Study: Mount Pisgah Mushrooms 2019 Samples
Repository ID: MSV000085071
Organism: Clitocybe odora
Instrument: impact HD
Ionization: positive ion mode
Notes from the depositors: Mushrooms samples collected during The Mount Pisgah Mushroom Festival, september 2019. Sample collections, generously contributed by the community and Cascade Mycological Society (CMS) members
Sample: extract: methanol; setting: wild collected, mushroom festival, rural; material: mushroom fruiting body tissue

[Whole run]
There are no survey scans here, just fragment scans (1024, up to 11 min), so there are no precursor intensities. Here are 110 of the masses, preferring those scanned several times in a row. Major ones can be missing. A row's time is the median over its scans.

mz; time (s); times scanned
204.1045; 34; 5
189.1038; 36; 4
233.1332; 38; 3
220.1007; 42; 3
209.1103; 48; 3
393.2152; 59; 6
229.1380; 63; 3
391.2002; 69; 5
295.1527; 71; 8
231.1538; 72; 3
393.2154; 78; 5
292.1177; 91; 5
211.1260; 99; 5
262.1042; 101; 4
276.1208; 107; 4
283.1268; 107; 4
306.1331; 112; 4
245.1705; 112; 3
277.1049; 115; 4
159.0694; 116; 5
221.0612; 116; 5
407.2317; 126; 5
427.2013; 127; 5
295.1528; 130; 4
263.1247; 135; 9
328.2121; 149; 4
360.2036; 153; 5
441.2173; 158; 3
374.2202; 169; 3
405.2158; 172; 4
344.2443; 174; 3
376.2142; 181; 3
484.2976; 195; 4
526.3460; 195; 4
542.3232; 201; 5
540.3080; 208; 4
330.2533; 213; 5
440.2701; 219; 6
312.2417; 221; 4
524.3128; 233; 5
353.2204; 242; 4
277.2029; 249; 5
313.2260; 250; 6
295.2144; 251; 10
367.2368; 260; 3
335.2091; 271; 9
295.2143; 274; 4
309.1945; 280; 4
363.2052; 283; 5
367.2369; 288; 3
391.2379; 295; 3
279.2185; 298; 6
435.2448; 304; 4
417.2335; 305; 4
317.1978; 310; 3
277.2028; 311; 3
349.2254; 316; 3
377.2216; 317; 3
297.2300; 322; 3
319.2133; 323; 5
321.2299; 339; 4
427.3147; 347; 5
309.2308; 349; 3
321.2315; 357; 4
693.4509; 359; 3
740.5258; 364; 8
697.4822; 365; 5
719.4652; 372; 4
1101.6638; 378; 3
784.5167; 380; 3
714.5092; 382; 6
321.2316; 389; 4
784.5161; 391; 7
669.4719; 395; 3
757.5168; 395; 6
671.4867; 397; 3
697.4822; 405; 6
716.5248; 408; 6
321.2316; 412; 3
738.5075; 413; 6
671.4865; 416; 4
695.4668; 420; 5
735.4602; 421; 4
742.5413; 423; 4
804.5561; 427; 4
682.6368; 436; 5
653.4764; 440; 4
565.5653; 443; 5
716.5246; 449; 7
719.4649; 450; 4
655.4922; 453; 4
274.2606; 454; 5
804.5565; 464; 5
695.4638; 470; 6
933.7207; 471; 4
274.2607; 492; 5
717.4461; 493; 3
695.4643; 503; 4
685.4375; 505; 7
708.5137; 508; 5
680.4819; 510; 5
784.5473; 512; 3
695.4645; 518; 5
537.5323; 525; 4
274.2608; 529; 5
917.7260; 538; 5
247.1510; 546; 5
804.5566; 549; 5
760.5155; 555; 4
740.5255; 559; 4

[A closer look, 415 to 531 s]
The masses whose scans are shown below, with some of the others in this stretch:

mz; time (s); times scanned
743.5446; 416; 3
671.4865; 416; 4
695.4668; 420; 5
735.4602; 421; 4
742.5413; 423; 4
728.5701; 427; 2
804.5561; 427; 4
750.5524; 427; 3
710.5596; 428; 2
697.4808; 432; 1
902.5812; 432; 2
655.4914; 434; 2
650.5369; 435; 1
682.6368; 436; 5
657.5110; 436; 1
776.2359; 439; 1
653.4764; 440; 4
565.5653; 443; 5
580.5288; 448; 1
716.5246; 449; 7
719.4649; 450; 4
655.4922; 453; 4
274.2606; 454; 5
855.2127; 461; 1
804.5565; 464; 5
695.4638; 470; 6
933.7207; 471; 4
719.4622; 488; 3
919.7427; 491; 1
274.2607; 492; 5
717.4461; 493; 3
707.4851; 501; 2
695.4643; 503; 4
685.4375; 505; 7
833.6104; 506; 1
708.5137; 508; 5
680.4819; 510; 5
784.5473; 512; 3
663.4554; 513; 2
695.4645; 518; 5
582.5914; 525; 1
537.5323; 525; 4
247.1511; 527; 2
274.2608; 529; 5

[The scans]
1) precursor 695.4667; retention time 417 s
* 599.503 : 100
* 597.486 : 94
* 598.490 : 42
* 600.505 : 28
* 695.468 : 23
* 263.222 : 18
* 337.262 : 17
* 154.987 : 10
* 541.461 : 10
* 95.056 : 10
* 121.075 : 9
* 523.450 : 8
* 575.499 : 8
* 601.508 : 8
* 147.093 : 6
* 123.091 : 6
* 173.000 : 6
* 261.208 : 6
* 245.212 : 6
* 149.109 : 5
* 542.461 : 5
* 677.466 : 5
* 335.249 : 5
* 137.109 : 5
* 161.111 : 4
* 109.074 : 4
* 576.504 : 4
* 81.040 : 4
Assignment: Likely the lipid PA 36:5 (C39H67O8P, [M+H]+). A better scan would help confirm this.

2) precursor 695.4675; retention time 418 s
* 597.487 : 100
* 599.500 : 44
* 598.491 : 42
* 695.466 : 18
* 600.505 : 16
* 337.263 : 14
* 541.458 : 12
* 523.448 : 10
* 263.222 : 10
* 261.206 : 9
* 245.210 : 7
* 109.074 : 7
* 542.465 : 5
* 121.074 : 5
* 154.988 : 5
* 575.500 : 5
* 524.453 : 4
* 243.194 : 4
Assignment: Best ion formula, uncertain: C39H68O8P+.

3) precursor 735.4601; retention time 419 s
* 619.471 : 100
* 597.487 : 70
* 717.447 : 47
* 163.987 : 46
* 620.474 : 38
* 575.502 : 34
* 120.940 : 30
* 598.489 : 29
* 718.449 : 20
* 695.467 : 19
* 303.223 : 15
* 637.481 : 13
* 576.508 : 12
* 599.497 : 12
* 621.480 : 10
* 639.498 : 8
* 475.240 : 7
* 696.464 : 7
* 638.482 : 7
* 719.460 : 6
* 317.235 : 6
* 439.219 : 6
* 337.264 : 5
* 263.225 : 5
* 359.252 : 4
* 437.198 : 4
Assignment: Best ion formula, uncertain: C39H69NaO9P+. A better scan would help confirm this.

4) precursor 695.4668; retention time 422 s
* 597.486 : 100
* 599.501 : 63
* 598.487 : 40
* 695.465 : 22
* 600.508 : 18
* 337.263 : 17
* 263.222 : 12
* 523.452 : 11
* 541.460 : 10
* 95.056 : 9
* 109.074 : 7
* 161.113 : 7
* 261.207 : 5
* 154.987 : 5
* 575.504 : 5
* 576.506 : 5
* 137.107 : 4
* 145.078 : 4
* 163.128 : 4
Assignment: Best ion formula, uncertain: C39H68O8P+.

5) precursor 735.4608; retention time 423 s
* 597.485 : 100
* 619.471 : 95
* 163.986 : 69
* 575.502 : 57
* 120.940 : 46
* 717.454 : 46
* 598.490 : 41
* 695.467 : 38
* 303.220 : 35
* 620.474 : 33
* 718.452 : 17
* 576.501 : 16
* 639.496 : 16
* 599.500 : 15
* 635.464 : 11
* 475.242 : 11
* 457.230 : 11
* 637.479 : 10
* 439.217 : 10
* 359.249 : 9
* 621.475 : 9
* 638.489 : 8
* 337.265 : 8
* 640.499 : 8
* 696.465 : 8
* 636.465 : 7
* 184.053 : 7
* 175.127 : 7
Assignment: Best ion formula, uncertain: C39H69NaO9P+. A better scan would help confirm this.

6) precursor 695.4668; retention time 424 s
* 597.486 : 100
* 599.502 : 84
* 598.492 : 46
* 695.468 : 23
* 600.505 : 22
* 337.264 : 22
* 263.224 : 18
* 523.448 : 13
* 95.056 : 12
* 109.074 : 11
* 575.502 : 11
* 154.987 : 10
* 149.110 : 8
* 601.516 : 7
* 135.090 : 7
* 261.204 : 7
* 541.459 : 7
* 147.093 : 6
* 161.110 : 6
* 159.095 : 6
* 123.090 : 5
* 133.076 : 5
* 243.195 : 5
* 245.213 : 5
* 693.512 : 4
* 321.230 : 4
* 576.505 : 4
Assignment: Likely the lipid PA 34:2 (C37H69O8P, [M+Na]+). A better scan would help confirm this.

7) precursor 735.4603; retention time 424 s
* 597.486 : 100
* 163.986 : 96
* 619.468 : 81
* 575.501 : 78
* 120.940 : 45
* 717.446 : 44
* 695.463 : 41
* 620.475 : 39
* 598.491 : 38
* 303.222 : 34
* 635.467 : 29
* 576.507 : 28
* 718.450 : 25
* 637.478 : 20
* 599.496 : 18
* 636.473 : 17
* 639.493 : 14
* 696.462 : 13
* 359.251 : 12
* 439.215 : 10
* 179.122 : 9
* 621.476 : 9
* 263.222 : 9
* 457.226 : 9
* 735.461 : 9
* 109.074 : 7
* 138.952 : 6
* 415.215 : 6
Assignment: Best ion formula, uncertain: C39H69NaO9P+. A better scan would help confirm this.

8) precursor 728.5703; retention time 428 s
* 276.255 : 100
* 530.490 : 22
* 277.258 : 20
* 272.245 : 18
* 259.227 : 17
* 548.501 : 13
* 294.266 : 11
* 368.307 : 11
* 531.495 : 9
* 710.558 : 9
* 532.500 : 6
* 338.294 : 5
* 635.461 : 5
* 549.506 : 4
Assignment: Best ion formula, uncertain: C41H78NO9+. A better scan would help confirm this.

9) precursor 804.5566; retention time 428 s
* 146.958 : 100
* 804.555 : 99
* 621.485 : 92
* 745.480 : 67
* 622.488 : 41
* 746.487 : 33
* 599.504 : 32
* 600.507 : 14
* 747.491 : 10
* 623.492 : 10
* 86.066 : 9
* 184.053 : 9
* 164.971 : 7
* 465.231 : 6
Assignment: Best ion formula, uncertain: C44H80NNaO8P+. A better scan would help confirm this.

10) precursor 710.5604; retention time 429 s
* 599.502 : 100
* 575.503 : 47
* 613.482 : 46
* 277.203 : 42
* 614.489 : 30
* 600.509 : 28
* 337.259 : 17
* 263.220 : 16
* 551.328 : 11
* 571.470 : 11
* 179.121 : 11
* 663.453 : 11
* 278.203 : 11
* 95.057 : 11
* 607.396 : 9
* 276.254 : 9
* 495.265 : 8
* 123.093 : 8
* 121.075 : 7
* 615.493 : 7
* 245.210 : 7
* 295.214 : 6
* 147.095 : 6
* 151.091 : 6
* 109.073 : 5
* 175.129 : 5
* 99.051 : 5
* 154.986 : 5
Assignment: Likely the lipid HexCer 35:3;O2 (C41H75NO8, [M+H]+). A better scan would help confirm this.

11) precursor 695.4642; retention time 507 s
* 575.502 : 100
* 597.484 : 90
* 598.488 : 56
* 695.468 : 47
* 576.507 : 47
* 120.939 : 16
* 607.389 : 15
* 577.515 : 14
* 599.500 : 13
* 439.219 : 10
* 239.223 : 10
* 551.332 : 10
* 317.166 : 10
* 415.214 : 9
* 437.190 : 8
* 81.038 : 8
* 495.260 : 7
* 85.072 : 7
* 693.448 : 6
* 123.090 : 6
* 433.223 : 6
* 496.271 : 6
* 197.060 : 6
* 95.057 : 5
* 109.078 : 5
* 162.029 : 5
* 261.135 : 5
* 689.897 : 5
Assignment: Likely the lipid PA 34:2 (C37H69O8P, [M+Na]+).

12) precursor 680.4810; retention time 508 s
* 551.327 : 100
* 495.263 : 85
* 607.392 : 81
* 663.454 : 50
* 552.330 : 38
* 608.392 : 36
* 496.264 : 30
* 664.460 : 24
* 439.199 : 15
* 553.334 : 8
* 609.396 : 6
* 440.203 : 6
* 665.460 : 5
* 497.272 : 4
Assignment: Likely Tris(2,4-di-tert-butylphenyl)phosphate, CC(C)(C)c1ccc(OP(=O)(Oc2ccc(C(C)(C)C)cc2C(C)(C)C)Oc2ccc(C(C)(C)C)cc2C(C)(C)C)c(C(C)(C)C)c1 (C42H63O4P, [M+NH4]+). Likely class: Organic phosphoric acids and derivatives.
Chance of each structure for C42H63O4P [M+NH4]+:
- Tris(2,4-di-tert-butylphenyl)phosphate, CC(C)(C)c1ccc(OP(=O)(Oc2ccc(C(C)(C)C)cc2C(C)(C)C)Oc2ccc(C(C)(C)C)cc2C(C)(C)C)c(C(C)(C)C)c1, p=83%
- not listed, p=17%

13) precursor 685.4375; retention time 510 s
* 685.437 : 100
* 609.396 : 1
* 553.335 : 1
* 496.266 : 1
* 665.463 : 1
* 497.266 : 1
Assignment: Best ion formula, uncertain: C42H63NaO4P+. This ion alone may not settle the call.

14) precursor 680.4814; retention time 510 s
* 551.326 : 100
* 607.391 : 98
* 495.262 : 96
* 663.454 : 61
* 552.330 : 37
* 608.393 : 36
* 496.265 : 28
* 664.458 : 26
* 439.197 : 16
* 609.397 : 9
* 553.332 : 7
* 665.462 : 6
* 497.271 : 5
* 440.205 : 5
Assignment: Likely Tris(2,4-di-tert-butylphenyl)phosphate, CC(C)(C)c1ccc(OP(=O)(Oc2ccc(C(C)(C)C)cc2C(C)(C)C)Oc2ccc(C(C)(C)C)cc2C(C)(C)C)c(C(C)(C)C)c1 (C42H63O4P, [M+NH4]+). Likely class: Organic phosphoric acids and derivatives.
Chance of each structure for C42H63O4P [M+NH4]+:
- Tris(2,4-di-tert-butylphenyl)phosphate, CC(C)(C)c1ccc(OP(=O)(Oc2ccc(C(C)(C)C)cc2C(C)(C)C)Oc2ccc(C(C)(C)C)cc2C(C)(C)C)c(C(C)(C)C)c1, p=80%
- not listed, p=20%

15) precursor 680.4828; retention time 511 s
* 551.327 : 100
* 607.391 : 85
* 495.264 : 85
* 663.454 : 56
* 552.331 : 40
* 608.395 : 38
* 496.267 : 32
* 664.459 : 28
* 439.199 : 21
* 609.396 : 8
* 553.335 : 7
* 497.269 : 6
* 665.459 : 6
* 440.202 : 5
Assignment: Likely Tris(2,4-di-tert-butylphenyl)phosphate, CC(C)(C)c1ccc(OP(=O)(Oc2ccc(C(C)(C)C)cc2C(C)(C)C)Oc2ccc(C(C)(C)C)cc2C(C)(C)C)c(C(C)(C)C)c1 (C42H63O4P, [M+NH4]+). Likely class: Organic phosphoric acids and derivatives.
Chance of each structure for C42H63O4P [M+NH4]+:
- Tris(2,4-di-tert-butylphenyl)phosphate, CC(C)(C)c1ccc(OP(=O)(Oc2ccc(C(C)(C)C)cc2C(C)(C)C)Oc2ccc(C(C)(C)C)cc2C(C)(C)C)c(C(C)(C)C)c1, p=80%
- not listed, p=20%

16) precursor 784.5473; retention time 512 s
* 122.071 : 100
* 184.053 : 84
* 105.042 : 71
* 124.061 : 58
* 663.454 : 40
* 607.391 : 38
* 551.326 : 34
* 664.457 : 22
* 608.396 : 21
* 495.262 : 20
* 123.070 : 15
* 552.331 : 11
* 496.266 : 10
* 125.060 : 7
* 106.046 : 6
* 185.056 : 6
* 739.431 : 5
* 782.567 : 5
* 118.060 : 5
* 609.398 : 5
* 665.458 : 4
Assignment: Low-mass fragments fit 125.060 C7H9O2+, 122.071 C6H8N3+.

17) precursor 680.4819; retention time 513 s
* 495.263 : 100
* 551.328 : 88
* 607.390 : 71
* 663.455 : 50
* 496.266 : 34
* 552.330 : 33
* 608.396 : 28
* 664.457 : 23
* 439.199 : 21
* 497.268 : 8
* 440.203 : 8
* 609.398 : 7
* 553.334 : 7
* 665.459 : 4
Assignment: Best ion formula, uncertain: C42H67NO4P+. Likely class: Organic phosphoric acids and derivatives.

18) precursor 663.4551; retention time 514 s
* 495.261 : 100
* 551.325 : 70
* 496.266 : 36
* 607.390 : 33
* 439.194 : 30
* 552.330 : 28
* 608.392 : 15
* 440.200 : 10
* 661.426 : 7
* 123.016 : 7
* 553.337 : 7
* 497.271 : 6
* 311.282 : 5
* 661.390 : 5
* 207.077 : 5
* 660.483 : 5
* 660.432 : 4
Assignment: Appears at about the same time as scan 12, and together they fit one molecule, C42H63O4P, as [M+NH4]+ there and [M+H]+ here. That would make the ion C42H64O4P+.

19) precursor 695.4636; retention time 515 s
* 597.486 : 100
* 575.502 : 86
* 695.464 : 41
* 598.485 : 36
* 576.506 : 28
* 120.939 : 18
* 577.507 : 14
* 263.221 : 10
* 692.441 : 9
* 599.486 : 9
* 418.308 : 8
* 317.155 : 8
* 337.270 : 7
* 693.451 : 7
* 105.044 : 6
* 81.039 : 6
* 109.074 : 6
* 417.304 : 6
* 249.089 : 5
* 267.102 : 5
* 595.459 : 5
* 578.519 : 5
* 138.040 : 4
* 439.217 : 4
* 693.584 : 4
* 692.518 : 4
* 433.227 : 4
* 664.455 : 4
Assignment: Likely the lipid PA 34:2 (C37H69O8P, [M+Na]+).

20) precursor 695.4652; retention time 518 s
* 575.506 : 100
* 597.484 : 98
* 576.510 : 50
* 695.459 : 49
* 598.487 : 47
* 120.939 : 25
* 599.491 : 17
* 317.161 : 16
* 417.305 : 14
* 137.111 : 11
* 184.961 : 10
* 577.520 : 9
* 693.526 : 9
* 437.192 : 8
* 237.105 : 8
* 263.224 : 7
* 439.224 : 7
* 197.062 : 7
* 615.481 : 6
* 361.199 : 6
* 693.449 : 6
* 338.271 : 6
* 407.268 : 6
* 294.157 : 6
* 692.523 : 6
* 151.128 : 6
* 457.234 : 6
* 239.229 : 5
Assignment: The ion is C37H69NaO8P+.

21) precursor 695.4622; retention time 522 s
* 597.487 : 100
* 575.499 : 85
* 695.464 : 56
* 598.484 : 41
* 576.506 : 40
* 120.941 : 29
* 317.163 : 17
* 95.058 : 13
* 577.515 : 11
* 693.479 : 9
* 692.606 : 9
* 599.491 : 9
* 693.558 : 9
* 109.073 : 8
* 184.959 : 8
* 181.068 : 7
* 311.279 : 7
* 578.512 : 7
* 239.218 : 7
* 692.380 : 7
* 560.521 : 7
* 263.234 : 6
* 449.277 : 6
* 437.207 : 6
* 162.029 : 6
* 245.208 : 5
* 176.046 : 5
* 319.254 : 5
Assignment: Likely the lipid PA 34:2 (C37H69O8P, [M+Na]+).

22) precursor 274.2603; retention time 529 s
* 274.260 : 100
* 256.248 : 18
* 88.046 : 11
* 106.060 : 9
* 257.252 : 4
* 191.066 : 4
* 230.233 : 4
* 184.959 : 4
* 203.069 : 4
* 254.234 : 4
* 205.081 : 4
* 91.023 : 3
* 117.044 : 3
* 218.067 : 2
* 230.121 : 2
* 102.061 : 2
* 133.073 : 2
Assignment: Losses from the precursor: H2O to 256.248.

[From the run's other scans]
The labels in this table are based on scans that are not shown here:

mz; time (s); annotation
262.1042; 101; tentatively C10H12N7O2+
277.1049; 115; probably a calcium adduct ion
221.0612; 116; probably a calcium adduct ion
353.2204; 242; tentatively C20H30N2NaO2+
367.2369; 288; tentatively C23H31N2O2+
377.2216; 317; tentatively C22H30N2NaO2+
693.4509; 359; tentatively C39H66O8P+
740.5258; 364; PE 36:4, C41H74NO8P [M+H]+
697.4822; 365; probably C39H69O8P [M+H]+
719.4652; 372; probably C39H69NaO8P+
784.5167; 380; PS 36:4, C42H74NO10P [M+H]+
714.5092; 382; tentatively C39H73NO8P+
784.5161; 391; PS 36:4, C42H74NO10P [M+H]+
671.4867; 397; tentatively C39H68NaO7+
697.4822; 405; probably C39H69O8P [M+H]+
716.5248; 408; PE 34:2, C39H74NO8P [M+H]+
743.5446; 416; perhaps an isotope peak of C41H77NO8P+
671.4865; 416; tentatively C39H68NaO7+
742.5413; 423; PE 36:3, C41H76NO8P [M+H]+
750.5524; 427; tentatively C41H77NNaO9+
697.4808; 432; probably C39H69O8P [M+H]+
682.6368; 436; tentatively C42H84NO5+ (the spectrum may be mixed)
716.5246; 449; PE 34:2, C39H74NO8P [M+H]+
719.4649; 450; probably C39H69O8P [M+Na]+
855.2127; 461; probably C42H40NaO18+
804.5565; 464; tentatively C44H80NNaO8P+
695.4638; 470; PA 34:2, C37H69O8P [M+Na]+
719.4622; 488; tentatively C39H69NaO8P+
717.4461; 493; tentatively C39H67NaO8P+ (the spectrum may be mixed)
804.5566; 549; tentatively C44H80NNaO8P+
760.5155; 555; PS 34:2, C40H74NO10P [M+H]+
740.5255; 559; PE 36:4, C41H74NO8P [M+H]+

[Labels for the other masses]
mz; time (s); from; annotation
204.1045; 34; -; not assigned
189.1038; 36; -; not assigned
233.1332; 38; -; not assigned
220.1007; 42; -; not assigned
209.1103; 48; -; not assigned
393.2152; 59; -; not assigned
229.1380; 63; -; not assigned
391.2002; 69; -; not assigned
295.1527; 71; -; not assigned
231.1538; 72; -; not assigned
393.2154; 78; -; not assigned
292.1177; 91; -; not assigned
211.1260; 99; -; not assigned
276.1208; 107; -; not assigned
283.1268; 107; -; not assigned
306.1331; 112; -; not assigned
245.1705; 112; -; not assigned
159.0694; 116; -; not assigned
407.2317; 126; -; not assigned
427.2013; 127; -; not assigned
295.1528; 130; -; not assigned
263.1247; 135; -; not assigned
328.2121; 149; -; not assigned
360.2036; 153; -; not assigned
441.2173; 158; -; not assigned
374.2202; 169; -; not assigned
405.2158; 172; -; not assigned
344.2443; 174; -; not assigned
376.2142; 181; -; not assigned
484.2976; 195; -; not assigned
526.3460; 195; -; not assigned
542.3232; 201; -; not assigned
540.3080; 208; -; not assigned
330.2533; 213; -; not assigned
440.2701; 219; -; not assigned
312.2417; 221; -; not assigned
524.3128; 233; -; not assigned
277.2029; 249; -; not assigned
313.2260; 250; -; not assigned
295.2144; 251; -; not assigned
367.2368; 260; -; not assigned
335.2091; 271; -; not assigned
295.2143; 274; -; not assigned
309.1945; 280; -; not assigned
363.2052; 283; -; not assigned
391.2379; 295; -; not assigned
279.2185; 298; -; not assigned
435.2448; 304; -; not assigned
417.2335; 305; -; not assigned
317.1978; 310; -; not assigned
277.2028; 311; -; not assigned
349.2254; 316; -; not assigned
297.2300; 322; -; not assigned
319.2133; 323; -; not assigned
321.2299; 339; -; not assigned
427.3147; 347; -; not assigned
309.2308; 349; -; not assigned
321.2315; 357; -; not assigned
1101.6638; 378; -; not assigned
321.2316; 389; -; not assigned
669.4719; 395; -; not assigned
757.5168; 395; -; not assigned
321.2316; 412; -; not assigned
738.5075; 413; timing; probably [M+Na]+ of the molecule that gives 716.5248 (PE 34:2)
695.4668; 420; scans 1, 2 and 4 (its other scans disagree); likely PA 36:5, C39H67O8P [M+H]+
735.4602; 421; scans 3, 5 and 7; tentatively C39H69NaO9P+
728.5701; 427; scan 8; tentatively C41H78NO9+
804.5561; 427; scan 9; tentatively C44H80NNaO8P+
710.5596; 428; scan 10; likely HexCer 35:3;O2, C41H75NO8 [M+H]+
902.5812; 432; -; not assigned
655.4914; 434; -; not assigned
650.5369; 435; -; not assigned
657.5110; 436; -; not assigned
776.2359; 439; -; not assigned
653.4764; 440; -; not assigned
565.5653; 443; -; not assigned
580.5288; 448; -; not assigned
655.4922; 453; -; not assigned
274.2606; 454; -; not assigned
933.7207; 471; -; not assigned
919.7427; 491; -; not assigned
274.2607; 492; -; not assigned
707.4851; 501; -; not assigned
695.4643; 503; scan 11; likely PA 34:2, C37H69O8P [M+Na]+
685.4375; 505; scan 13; tentatively C42H63NaO4P+
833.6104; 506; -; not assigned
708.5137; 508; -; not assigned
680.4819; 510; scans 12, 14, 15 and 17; likely Tris(2,4-di-tert-butylphenyl)phosphate, C42H63O4P [M+NH4]+, usually a lab contaminant
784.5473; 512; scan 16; not assigned
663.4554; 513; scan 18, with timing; probably [M+H]+ of the molecule that gives 680.4819 (likely Tris(2,4-di-tert-butylphenyl)phosphate), usually a lab contaminant
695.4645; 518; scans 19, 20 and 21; likely PA 34:2, C37H69O8P [M+Na]+
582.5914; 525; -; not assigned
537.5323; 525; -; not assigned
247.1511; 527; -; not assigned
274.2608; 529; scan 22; not assigned
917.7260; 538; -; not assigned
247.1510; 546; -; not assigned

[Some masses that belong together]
- At 408 s, 2 masses probably come from one molecule, PE 34:2 (C39H74NO8P): 716.5248 [M+H]+ and 738.5075 [M+Na]+.
- At 510 s, 2 masses probably come from one molecule, likely Tris(2,4-di-tert-butylphenyl)phosphate (C42H63O4P), usually a lab contaminant: 680.4819 [M+NH4]+ and 663.4554 [M+H]+.